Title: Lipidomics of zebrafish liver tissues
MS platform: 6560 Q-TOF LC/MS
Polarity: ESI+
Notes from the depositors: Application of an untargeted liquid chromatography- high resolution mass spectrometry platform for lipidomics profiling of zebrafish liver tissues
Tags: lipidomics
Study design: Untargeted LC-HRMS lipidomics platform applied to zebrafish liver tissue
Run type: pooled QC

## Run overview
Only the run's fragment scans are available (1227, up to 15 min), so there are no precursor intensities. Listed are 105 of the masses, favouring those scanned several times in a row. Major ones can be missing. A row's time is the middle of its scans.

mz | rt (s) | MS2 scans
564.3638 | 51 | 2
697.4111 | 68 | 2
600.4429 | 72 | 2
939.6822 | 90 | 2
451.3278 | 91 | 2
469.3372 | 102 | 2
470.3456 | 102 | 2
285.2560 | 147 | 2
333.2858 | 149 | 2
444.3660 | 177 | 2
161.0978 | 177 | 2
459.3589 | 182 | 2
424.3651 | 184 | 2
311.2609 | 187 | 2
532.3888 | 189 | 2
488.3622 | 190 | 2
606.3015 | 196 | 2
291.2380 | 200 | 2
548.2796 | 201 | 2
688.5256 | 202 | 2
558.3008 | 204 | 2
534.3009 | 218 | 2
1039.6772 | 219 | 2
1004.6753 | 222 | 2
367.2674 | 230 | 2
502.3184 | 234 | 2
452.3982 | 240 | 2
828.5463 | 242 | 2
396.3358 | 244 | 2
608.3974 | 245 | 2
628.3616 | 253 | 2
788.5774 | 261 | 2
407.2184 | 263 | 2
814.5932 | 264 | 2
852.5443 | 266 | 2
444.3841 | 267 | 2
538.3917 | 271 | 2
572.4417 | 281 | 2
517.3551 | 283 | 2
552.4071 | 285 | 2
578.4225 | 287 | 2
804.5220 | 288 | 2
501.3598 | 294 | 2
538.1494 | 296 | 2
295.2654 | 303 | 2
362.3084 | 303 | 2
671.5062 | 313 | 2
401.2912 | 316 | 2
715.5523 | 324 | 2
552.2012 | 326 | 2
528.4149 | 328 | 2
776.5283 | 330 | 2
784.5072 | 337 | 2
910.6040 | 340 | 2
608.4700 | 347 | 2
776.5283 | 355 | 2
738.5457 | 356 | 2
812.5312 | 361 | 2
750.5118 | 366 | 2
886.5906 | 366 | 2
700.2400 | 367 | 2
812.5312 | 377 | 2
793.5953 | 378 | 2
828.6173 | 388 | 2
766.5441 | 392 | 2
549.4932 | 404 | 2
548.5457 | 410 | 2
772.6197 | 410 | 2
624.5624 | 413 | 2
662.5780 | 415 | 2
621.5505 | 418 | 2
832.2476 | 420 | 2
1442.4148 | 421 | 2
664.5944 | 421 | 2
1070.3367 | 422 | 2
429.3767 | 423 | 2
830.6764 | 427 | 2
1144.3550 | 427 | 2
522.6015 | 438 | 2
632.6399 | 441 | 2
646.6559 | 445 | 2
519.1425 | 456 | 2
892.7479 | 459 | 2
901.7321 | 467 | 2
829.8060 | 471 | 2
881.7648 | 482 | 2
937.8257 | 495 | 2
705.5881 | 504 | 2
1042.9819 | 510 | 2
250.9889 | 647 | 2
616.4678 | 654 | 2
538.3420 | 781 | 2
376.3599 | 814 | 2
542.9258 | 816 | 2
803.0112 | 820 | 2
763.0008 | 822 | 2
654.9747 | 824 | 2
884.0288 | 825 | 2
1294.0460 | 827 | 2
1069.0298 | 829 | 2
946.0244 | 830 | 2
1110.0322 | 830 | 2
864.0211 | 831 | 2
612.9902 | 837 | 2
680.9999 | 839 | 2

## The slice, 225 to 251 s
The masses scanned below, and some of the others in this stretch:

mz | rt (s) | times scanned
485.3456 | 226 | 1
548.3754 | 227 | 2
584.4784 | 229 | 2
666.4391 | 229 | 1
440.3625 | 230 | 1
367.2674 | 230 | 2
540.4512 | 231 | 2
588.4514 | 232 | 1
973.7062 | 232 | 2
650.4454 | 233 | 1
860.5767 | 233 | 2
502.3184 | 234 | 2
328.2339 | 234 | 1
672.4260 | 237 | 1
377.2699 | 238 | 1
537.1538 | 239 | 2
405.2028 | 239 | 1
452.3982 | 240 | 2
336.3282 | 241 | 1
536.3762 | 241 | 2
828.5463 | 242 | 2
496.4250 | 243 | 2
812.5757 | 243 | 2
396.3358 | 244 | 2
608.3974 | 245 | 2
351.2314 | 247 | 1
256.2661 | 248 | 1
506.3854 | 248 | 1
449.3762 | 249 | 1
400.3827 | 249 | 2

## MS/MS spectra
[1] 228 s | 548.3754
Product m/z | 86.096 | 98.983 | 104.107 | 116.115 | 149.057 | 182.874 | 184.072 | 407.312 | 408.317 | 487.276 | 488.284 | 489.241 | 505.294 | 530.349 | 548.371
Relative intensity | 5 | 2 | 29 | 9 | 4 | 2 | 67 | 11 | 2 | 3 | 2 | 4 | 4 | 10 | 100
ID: [M+H]+ of LPC 20:2, C28H54NO7P (rule-based lipid annotation). The chain is known only by its carbons and double bonds.
Annotated peaks: 548.371 = precursor; 184.072 = C5H15NO4P+; 104.107 = C5H14NO+; 86.096 = C5H12N+

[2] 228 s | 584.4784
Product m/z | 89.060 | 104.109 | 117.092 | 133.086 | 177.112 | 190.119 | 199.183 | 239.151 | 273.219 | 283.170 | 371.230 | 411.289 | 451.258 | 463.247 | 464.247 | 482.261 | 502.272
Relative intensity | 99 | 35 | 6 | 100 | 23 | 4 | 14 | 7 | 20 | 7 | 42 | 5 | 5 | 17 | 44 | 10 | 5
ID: Likely formula C30H62O9 ([M+NH4]+, ion C30H66NO9+).
Annotated peaks: 371.230 = C16H35O9+; 273.219 = C19H29O+; 177.112 = C8H17O4+; 133.086 = C6H13O3+; 117.092 = C6H13O2+; 89.060 = C4H9O2+
Chance of each structure for C30H62O9 [M+NH4]+: CCCCCCCCCCCCCCOCCOCCOCCOCCOCCOCCOCCOCCO: 51%; not listed: 49%

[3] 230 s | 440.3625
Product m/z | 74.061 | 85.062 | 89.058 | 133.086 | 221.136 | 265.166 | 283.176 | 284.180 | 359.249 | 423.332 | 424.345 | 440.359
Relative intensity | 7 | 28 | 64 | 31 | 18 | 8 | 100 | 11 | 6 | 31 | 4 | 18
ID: Likely formula C22H46O7 ([M+NH4]+, ion C22H50NO7+). This scan alone may not settle the call.
Annotated peaks: 440.359 = precursor; 423.332 = C22H47O7+ (loss of NH3); 283.176 = C12H27O7+; 133.086 = C6H13O3+
Chance of each structure for C22H46O7 [M+NH4]+: CCCCCCCCCCOCCOCCOCCOCCOCCOCCO: 39%; not listed: 61%

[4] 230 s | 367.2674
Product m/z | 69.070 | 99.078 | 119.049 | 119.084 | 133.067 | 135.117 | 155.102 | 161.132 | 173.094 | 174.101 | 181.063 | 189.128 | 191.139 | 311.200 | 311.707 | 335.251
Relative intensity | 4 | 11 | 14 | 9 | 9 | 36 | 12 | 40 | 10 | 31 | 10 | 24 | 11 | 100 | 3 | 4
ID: Tentative composition C25H35O2+. This scan alone may not settle the call.
Annotated peaks: 311.200 = C21H27O2+ (loss of C4H8); 189.128 = C13H17O+; 161.132 = C12H17+; 135.117 = C10H15+; 119.049 = C8H7O+

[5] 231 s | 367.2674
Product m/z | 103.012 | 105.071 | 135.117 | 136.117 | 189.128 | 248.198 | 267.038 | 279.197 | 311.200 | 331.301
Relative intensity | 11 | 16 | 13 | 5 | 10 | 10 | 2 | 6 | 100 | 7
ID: Tentative composition C25H35O2+.
Annotated peaks: 311.200 = C21H27O2+ (loss of C4H8); 189.128 = C13H17O+; 135.117 = C10H15+; 105.071 = C8H9+

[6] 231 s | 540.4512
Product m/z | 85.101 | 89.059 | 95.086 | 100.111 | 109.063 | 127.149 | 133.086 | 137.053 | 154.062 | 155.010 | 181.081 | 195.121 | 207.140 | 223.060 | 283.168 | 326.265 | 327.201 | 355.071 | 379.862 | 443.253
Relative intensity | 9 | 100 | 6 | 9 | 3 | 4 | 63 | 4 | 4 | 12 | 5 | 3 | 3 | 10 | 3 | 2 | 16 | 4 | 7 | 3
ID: [M+NH4]+ of C28H58O8; a weak lead is CCCCCCCCCCCCCCOCCOCCOCCOCCOCCOCCOCCO or something close to it.
Annotated peaks: 327.201 = C14H31O8+; 95.086 = C7H11+; 85.101 = C6H13+
Chance of each structure for C28H58O8 [M+NH4]+: CCCCCCCCCCCCCCOCCOCCOCCOCCOCCOCCOCCO: 49%; not listed: 51%

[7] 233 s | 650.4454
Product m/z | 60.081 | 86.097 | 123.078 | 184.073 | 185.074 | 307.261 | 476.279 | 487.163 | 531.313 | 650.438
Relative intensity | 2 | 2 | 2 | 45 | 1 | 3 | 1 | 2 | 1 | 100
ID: Tentative composition C33H65NO9P+.
Annotated peaks: 650.438 = precursor; 307.261 = C20H35O2+; 184.073 = C5H15NO4P+

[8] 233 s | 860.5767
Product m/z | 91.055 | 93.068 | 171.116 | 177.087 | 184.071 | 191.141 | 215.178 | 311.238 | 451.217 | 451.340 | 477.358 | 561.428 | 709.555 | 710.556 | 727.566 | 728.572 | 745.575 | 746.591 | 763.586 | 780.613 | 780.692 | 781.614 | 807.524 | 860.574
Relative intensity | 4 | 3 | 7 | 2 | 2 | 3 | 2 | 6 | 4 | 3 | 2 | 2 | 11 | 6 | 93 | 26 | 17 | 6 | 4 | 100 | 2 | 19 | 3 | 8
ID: Precursor loses SO3 to 780.613. Low-mass fragments fit 171.116 C13H15+.

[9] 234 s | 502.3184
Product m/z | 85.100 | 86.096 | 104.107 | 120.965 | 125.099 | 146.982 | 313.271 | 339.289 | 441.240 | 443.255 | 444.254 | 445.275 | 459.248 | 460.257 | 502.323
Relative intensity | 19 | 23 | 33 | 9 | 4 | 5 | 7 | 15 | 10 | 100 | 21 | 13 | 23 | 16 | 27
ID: Low-mass fragments fit 104.107 C5H14NO+, 86.096 C5H12N+, 85.100 C6H13+. Possible markers: 104.107 (choline), 86.096 (leucine or isoleucine immonium).

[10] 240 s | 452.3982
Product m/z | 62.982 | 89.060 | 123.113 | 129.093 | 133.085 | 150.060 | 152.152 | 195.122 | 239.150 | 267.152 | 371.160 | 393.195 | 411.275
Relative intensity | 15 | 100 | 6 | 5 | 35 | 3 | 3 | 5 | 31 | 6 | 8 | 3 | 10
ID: Likely formula C24H50O6 ([M+NH4]+, ion C24H54NO6+). Likely class: Organooxygen compounds.
Annotated peaks: 195.122 = C8H19O5+
Chance of each structure for C24H50O6 [M+NH4]+: CCCCCCCCCCCCCCOCCOCCOCCOCCOCCO: 63%; not listed: 37%

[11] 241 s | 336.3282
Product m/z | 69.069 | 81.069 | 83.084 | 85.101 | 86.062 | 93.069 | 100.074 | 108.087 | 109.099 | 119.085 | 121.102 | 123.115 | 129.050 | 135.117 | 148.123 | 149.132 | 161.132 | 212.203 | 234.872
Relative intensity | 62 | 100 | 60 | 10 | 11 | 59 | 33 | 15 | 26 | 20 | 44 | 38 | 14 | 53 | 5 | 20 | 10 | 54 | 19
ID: Tentative composition C22H42NO+.
Annotated peaks: 161.132 = C12H17+; 149.132 = C11H17+; 135.117 = C10H15+; 121.102 = C9H13+; 119.085 = C9H11+; 93.069 = C7H9+; 85.101 = C6H13+; 81.069 = C6H9+; 69.069 = C5H9+

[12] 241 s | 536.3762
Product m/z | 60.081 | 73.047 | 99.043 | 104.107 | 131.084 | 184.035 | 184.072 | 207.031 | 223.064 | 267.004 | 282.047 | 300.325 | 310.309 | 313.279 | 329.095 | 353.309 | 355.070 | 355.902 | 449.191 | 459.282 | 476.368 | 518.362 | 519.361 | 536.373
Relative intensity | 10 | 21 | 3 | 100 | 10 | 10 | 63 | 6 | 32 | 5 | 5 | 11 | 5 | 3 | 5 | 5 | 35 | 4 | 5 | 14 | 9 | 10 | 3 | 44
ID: Level 3: LPC 19:1 | C27H54NO7P | [M+H]+.
Annotated peaks: 536.373 = precursor; 518.362 = C27H53NO6P+ (loss of H2O); 310.309 = C20H40NO+; 300.325 = C19H42NO+; 184.072 = C5H15NO4P+; 104.107 = C5H14NO+; 60.081 = C3H10N+

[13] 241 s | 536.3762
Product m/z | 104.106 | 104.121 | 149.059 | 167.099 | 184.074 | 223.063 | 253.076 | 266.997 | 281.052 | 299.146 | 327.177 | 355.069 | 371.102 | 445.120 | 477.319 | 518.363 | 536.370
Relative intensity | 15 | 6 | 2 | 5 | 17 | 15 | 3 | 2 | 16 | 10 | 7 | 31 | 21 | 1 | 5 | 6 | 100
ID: Lipid: LPC 19:1 (C27H54NO7P, [M+H]+). Double-bond position and branching are not determined.
Annotated peaks: 536.370 = precursor; 518.363 = C27H53NO6P+ (loss of H2O); 184.074 = C5H15NO4P+; 149.059 = C9H9O2+

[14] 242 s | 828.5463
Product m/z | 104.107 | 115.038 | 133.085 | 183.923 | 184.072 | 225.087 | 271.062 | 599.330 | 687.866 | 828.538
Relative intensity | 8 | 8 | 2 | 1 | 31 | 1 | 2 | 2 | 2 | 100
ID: Tentative composition C44H79NO11P+.
Annotated peaks: 828.538 = precursor; 184.072 = C5H15NO4P+; 115.038 = C5H7O3+; 104.107 = C5H14NO+
Chance of each structure for C44H78NO11P [M+H]+: CCCCCC=CCC1C(=CC2OC2CCCC(=O)OC(COC(=O)CCCCCCCCCCCCCCC)COP(=O)([O-])OCC[N+](C)(C)C)C(=O)CC1O: 28%; CCC=CCC(O)C=CC1C2CC(OO2)C1CC=CCCCC(=O)OC(COC(=O)CCCCCCCCCCCCCCC)COP(=O)([O-])OCC[N+](C)(C)C: 12%; not listed: 60%

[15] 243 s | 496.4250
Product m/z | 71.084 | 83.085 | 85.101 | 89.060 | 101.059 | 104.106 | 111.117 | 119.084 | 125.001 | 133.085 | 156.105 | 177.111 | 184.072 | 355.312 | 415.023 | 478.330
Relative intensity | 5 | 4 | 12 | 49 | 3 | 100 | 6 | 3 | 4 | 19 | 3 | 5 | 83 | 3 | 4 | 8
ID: Low-mass fragments fit 111.117 C8H15+, 104.106 C5H14NO+, 89.060 C4H9O2+, 85.101 C6H13+. Possible markers: 104.106 (choline), 89.060 (polyethylene glycol unit).

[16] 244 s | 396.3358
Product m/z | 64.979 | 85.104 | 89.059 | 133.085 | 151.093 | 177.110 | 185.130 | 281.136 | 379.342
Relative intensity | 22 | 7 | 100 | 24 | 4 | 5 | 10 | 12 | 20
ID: [M+NH4]+ of C20H42O6; a weak lead is 2-[2-[2-[2-(2-decoxyethoxy)ethoxy]ethoxy]ethoxy]ethanol, CCCCCCCCCCOCCOCCOCCOCCOCCO or something close to it. This scan alone may not settle the call.
Annotated peaks: 133.085 = C6H13O3+; 89.059 = C4H9O2+

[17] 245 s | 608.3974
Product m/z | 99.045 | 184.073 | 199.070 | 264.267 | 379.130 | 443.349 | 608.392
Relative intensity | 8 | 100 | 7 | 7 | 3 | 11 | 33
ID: Tentative composition C30H59NO9P+.
Annotated peaks: 608.392 = precursor; 443.349 = C29H47O3+; 264.267 = C18H34N+; 184.073 = C5H15NO4P+

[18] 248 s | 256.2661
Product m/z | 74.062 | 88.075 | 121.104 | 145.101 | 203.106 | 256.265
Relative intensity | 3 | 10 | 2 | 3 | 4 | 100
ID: Likely formula C16H33NO ([M+H]+, ion C16H34NO+).

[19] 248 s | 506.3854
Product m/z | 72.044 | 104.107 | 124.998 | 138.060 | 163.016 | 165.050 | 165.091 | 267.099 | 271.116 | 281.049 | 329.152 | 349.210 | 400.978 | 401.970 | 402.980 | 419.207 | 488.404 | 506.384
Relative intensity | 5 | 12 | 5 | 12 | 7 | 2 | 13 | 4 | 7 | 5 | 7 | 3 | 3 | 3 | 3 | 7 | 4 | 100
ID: Low-mass fragments fit 104.107 C5H14NO+, 72.044 C3H6NO+. Possible markers: 104.107 (choline).

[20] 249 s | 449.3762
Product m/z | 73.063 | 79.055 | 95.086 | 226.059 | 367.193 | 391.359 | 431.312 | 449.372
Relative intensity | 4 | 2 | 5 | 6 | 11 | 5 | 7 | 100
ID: Tentative composition C25H50N2NaO3+. Another ion of the same compound would help confirm this.

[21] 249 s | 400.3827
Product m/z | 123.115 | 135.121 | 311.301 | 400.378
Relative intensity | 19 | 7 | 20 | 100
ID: Tentative composition C24H50NO3+.

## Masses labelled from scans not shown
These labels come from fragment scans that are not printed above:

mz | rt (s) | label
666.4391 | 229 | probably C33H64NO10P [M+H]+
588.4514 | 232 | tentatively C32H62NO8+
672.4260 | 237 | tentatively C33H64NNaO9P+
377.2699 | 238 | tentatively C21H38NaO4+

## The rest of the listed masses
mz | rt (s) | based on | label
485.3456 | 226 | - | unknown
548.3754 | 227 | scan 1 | LPC 20:2, C28H54NO7P [M+H]+
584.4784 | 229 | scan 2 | probably C30H62O9 [M+NH4]+
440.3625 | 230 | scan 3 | probably C22H46O7 [M+NH4]+
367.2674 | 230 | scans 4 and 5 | tentatively C25H35O2+
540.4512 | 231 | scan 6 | tentatively CCCCCCCCCCCCCCOCCOCCOCCOCCOCCOCCOCCO or an isomer, C28H58O8 [M+NH4]+, usually a lab contaminant
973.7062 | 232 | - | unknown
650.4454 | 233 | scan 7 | tentatively C33H65NO9P+
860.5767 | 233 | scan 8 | unknown
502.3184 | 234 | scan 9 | unknown
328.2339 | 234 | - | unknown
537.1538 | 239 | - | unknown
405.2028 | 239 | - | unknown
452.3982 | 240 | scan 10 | probably C24H50O6 [M+NH4]+
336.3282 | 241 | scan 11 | tentatively C22H42NO+
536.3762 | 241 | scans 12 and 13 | LPC 19:1, C27H54NO7P [M+H]+
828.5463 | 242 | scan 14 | tentatively C44H79NO11P+
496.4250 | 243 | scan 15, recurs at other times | unknown (perhaps background, or a peak's tail)
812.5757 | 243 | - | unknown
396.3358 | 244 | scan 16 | tentatively 2-[2-[2-[2-(2-decoxyethoxy)ethoxy]ethoxy]ethoxy]ethanol or an isomer, C20H42O6 [M+NH4]+, usually a lab contaminant
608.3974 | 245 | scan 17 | tentatively C30H59NO9P+
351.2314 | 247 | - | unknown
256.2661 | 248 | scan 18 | probably C16H33NO [M+H]+
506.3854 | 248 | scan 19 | unknown
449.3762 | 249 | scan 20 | tentatively C25H50N2NaO3+
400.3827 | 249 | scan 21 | tentatively C24H50NO3+